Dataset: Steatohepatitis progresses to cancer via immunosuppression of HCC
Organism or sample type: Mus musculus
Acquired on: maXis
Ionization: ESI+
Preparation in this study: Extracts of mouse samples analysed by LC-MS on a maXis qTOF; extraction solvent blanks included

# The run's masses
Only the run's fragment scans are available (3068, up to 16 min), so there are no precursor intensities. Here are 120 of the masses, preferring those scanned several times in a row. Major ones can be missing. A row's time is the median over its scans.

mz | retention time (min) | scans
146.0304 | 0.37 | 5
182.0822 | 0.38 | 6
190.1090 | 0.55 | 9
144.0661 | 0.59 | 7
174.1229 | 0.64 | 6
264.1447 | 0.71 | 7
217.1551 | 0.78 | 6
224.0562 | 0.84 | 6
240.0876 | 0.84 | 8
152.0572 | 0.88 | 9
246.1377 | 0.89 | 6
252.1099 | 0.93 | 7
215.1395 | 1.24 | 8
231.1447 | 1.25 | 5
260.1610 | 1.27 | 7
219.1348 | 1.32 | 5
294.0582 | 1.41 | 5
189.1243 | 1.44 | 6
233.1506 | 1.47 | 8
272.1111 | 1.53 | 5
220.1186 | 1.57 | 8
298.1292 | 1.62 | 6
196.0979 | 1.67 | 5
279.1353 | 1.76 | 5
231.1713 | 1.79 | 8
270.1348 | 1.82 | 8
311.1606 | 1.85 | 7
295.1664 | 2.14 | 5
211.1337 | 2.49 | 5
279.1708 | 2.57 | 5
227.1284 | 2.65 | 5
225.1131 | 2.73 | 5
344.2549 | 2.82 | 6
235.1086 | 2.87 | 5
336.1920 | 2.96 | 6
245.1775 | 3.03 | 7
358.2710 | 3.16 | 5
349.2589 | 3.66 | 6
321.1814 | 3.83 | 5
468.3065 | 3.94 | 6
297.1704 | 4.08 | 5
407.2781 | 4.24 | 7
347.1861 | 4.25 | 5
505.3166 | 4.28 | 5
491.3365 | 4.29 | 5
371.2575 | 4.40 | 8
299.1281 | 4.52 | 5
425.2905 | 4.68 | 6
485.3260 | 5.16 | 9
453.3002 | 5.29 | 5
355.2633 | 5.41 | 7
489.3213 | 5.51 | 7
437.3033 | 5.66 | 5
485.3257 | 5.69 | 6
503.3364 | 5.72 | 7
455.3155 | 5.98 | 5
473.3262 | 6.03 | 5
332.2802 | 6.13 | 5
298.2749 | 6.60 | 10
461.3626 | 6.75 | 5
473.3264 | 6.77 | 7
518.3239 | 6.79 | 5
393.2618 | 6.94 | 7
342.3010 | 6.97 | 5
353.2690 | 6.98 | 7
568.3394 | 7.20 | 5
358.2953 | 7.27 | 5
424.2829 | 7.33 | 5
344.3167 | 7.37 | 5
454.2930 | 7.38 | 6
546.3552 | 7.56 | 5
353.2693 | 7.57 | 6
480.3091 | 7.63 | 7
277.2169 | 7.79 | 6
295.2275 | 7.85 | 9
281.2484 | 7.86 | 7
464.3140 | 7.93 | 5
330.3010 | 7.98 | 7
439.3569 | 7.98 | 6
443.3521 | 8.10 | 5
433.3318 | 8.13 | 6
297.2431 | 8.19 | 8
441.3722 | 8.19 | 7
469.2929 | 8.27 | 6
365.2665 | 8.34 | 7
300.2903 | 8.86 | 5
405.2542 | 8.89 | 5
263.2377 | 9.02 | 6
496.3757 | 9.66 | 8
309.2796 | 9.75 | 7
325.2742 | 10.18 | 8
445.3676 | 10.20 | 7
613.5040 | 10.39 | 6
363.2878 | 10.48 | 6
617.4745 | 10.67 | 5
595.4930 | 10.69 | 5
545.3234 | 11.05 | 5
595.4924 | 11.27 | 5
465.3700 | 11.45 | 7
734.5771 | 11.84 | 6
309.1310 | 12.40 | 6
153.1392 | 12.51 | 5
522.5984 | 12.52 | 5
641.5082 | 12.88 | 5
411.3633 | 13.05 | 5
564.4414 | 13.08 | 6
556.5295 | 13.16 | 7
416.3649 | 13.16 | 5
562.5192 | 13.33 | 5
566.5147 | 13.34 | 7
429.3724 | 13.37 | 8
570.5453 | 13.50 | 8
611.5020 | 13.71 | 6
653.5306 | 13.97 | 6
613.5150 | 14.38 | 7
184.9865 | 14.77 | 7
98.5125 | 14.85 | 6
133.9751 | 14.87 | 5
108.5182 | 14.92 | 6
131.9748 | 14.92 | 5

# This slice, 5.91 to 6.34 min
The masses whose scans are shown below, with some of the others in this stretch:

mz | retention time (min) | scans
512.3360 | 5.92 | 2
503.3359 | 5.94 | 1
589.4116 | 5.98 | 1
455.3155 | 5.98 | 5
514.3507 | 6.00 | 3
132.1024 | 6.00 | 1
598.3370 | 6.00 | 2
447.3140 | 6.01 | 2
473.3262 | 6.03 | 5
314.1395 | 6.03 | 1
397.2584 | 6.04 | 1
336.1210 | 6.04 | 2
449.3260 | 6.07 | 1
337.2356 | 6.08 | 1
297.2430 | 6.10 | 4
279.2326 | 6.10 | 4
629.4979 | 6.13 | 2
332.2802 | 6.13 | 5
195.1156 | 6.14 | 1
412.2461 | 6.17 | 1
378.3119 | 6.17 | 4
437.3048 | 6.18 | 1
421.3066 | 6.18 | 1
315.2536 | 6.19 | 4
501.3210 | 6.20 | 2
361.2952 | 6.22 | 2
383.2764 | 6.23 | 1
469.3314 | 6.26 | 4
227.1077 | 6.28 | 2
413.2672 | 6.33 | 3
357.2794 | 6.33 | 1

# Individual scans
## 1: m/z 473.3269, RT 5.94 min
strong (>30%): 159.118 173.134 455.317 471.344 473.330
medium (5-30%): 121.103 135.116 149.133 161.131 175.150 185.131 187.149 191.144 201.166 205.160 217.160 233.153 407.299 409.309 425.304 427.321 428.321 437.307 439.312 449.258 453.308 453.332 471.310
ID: Likely formula C29H44O5 ([M+H]+, ion C29H45O5+).

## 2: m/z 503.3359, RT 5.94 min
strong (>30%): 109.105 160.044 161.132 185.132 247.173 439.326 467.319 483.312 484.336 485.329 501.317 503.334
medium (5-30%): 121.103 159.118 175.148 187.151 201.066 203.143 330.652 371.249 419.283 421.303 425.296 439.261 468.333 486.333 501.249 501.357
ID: Losses from the precursor: H2O to 485.329. Small ions: 159.118 C12H15+, 121.103 C9H13+. Formula: undetermined. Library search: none.

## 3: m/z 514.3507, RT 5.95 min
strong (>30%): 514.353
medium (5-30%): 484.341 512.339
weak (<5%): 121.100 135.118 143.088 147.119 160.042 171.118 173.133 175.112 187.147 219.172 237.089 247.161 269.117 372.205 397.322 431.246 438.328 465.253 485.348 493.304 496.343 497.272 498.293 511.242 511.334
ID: Tentative composition C31H48NO5+. Another ion of the same compound would help confirm this.

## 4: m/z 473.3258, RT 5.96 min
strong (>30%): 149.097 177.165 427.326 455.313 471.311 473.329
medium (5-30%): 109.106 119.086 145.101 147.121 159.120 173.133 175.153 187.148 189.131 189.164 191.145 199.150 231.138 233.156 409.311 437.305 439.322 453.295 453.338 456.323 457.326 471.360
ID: Tentative composition C29H45O5+.
Peak formulas, by exact mass: 119.086 = C9H11+; 145.101 = C11H13+; 149.097 = C10H13O+; 173.133 = C13H17+; 177.165 = C13H21+; 187.148 = C14H19+; 189.164 = C14H21+; 191.145 = C13H19O+; 199.150 = C15H19+; 231.138 = C15H19O2+; 233.156 = C15H21O2+; 409.311 = C28H41O2+ loss of CH2O2 + H2O; 437.305 = C29H41O3+ loss of 2 H2O; 455.313 = C29H43O4+ loss of H2O; 473.329 = precursor

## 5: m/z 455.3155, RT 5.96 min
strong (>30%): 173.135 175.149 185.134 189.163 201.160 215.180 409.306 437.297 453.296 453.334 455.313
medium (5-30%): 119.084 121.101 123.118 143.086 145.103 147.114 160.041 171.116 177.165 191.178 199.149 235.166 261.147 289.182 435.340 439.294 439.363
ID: Comes out with scan 1, and the two masses fit one molecule, C29H44O5, as [M+H]+ there and [M+H-H2O]+ here. That would make the ion C29H43O4+.

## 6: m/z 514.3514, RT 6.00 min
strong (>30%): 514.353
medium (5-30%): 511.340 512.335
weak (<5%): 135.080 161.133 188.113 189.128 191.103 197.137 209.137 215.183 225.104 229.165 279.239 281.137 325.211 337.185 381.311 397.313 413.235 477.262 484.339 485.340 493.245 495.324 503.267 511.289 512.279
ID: Tentative composition C31H48NO5+. Another ion of the same compound would help confirm this.

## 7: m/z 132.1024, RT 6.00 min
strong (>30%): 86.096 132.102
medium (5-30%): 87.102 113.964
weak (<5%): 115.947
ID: Tentatively Leucine, CC(C)CC(N)C(=O)O or a related isomer (C6H13NO2, [M+H]+). Class: Carboxylic acids and derivatives.
Peak formulas, by exact mass: 86.096 = C5H12N+ loss of CH2O2; 132.102 = precursor

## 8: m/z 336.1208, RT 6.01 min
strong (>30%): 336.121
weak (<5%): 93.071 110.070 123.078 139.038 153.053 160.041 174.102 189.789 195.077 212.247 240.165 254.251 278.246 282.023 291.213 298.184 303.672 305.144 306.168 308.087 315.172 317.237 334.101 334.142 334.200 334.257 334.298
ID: Ion formula C18H19NNaO4+; adduct and structure open. Another ion of the same compound would help confirm this.

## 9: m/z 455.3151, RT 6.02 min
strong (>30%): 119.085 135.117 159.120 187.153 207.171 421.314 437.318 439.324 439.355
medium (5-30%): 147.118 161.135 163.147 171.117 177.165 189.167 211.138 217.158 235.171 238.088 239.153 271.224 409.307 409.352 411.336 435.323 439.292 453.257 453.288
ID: Comes out with scan 1, and together they fit one molecule, C29H44O5, as [M+H]+ there and [M+H-H2O]+ here. So this ion is probably C29H43O4+.

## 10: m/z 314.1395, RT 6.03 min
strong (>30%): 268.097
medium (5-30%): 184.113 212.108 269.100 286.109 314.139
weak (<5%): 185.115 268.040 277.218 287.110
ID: [M+H]+ of C18H19NO4, probably Coumarin 314, CCOC(=O)c1cc2cc3c4c(c2oc1=O)CCCN4CCC3.
Peak formulas, by exact mass: 184.113 = C13H14N+ loss of C5H6O4; 212.108 = C14H14NO+ loss of C4H6O3; 268.097 = C16H14NO3+ loss of C2H6O; 286.109 = C16H16NO4+ loss of C2H4; 314.139 = precursor
Structure candidates for C18H19NO4 [M+H]+, most likely first: 87% Coumarin 314, CCOC(=O)c1cc2cc3c4c(c2oc1=O)CCCN4CCC3; 13% something else

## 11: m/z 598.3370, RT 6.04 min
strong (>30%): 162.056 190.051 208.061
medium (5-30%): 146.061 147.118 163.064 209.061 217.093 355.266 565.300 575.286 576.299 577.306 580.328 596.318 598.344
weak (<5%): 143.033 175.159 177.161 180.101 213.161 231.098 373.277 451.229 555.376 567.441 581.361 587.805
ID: Small ions: 147.118 C11H15+. Formula candidates: C32H49NNaO8+ 0.27. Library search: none.

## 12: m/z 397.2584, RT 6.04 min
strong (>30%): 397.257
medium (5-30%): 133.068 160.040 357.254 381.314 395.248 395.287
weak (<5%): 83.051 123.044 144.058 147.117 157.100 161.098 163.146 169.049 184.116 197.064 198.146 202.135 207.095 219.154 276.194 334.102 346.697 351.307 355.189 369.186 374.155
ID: Tentative composition C22H37O6+. Another ion of the same compound would help confirm this.

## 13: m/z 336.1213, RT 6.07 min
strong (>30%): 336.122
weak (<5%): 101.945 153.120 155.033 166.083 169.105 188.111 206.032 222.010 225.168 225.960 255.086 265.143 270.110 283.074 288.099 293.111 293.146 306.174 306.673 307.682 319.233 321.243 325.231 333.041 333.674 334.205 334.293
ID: Elutes with scan 10, and together they fit one molecule, C18H19NO4, as [M+H]+ there and [M+Na]+ here. That would make the ion C18H19NNaO4+.

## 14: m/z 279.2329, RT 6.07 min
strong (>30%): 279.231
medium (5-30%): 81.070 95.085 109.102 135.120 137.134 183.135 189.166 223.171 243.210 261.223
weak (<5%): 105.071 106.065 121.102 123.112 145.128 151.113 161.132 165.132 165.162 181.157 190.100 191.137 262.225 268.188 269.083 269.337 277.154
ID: Ion formula C18H31O2+; adduct and structure open. Possibly formed in the source.

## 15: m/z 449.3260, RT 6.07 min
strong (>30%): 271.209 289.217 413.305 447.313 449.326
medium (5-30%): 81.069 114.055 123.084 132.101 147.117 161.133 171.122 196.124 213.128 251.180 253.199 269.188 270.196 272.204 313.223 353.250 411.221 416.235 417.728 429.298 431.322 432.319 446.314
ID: Tentative composition C27H45O5+.

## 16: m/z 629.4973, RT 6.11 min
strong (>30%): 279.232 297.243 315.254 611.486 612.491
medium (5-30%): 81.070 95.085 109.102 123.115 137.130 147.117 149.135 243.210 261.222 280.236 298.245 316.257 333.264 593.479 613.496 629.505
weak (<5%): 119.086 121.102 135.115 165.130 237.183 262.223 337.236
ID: Ion formula C36H69O8+; adduct and structure open.
Peak formulas, by exact mass: 81.070 = C6H9+; 95.085 = C7H11+; 109.102 = C8H13+; 121.102 = C9H13+; 147.117 = C11H15+; 243.210 = C18H27+; 261.222 = C18H29O+; 279.232 = C18H31O2+; 297.243 = C18H33O3+; 315.254 = C18H35O4+; 333.264 = C18H37O5+; 593.479 = C36H65O6+ loss of 2 H2O; 611.486 = C36H67O7+ loss of H2O; 629.505 = precursor

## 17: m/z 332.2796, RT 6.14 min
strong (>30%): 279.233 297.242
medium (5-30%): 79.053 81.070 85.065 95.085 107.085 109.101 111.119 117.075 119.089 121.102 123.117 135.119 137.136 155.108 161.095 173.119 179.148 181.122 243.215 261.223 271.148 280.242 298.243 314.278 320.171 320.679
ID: Likely formula C18H34O4 ([M+NH4]+, ion C18H38NO4+).
Peak formulas, by exact mass: 81.070 = C6H9+; 85.065 = C5H9O+; 95.085 = C7H11+; 107.085 = C8H11+; 109.101 = C8H13+; 121.102 = C9H13+; 123.117 = C9H15+; 155.108 = C9H15O2+; 173.119 = C9H17O3+ loss of C9H21NO; 181.122 = C11H17O2+; 261.223 = C18H29O+; 279.233 = C18H31O2+ loss of 2 H2O + NH3; 297.242 = C18H33O3+ loss of H2O + NH3

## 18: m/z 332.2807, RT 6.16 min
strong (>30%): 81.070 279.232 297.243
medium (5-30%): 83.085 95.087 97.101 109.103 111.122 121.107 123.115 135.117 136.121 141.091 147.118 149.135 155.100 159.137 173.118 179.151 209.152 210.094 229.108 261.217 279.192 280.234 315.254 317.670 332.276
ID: Tentative composition C18H38NO4+.
Peak formulas, by exact mass: 81.070 = C6H9+; 83.085 = C6H11+; 95.087 = C7H11+; 97.101 = C7H13+; 135.117 = C10H15+; 141.091 = C8H13O2+; 147.118 = C11H15+; 159.137 = C9H19O2+ loss of C9H19NO2; 173.118 = C9H17O3+ loss of C9H21NO; 279.232 = C18H31O2+ loss of 2 H2O + NH3; 297.243 = C18H33O3+ loss of H2O + NH3; 315.254 = C18H35O4+ loss of NH3

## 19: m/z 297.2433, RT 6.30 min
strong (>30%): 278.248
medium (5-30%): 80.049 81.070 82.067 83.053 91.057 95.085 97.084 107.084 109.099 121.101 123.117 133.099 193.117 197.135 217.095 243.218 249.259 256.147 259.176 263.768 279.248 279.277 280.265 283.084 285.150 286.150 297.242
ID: Elutes with scan 17, and the two masses fit one molecule, C18H34O4, as [M+NH4]+ there and [M+H-H2O]+ here. So this ion is probably C18H33O3+.

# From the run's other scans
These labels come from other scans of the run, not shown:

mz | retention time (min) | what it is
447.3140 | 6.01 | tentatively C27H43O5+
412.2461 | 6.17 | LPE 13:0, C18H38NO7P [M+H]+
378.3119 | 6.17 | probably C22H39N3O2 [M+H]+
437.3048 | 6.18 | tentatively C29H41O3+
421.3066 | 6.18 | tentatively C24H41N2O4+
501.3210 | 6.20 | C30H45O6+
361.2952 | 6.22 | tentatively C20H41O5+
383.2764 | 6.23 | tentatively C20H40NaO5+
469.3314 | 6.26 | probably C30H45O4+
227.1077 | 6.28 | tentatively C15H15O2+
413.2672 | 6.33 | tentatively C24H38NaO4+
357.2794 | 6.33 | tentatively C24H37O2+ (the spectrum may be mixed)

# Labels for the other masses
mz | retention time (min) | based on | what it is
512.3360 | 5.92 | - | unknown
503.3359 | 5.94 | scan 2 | unknown
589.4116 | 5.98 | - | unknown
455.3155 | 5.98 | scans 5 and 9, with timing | probably [M+H-H2O]+ of the molecule that gives 473.3262 (C29H44O5)
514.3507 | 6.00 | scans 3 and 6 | tentatively C31H48NO5+
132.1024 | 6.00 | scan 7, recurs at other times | tentatively Leucine or an isomer, C6H13NO2 [M+H]+ (perhaps background, or a peak's tail)
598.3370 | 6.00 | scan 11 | unknown
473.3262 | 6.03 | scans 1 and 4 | probably C29H44O5 [M+H]+
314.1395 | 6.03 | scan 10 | likely Coumarin 314, C18H19NO4 [M+H]+, usually a lab contaminant
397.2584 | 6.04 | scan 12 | tentatively C22H37O6+
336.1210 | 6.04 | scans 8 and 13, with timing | probably [M+Na]+ of the molecule that gives 314.1395 (likely Coumarin 314), usually a lab contaminant
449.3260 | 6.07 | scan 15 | tentatively C27H45O5+
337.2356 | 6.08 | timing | probably [M+Na]+ of the molecule that gives 332.2802 (C18H34O4)
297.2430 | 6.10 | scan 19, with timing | probably [M+H-H2O]+ of the molecule that gives 332.2802 (C18H34O4)
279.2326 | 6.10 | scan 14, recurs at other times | probably C18H31O2+ (perhaps background, or a peak's tail)
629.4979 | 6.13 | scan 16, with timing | probably [2M+H]+ of the molecule that gives 332.2802 (C18H34O4)
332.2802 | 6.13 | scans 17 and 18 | probably C18H34O4 [M+NH4]+
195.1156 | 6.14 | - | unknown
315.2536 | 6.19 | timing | probably [M+H]+ of the molecule that gives 332.2802 (C18H34O4)

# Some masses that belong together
- At 6.03 min, 2 masses probably come from one molecule, C29H44O5: 473.3262 [M+H]+ and 455.3155 [M+H-H2O]+.
- At 6.03 min, 2 masses probably come from one molecule, likely Coumarin 314 (C18H19NO4), usually a lab contaminant: 314.1395 [M+H]+ and 336.1210 [M+Na]+.
- At 6.13 min, 5 masses probably come from one molecule, C18H34O4: 332.2802 [M+NH4]+, 315.2536 [M+H]+, 337.2356 [M+Na]+, 297.2430 [M+H-H2O]+ and 629.4979 [2M+H]+.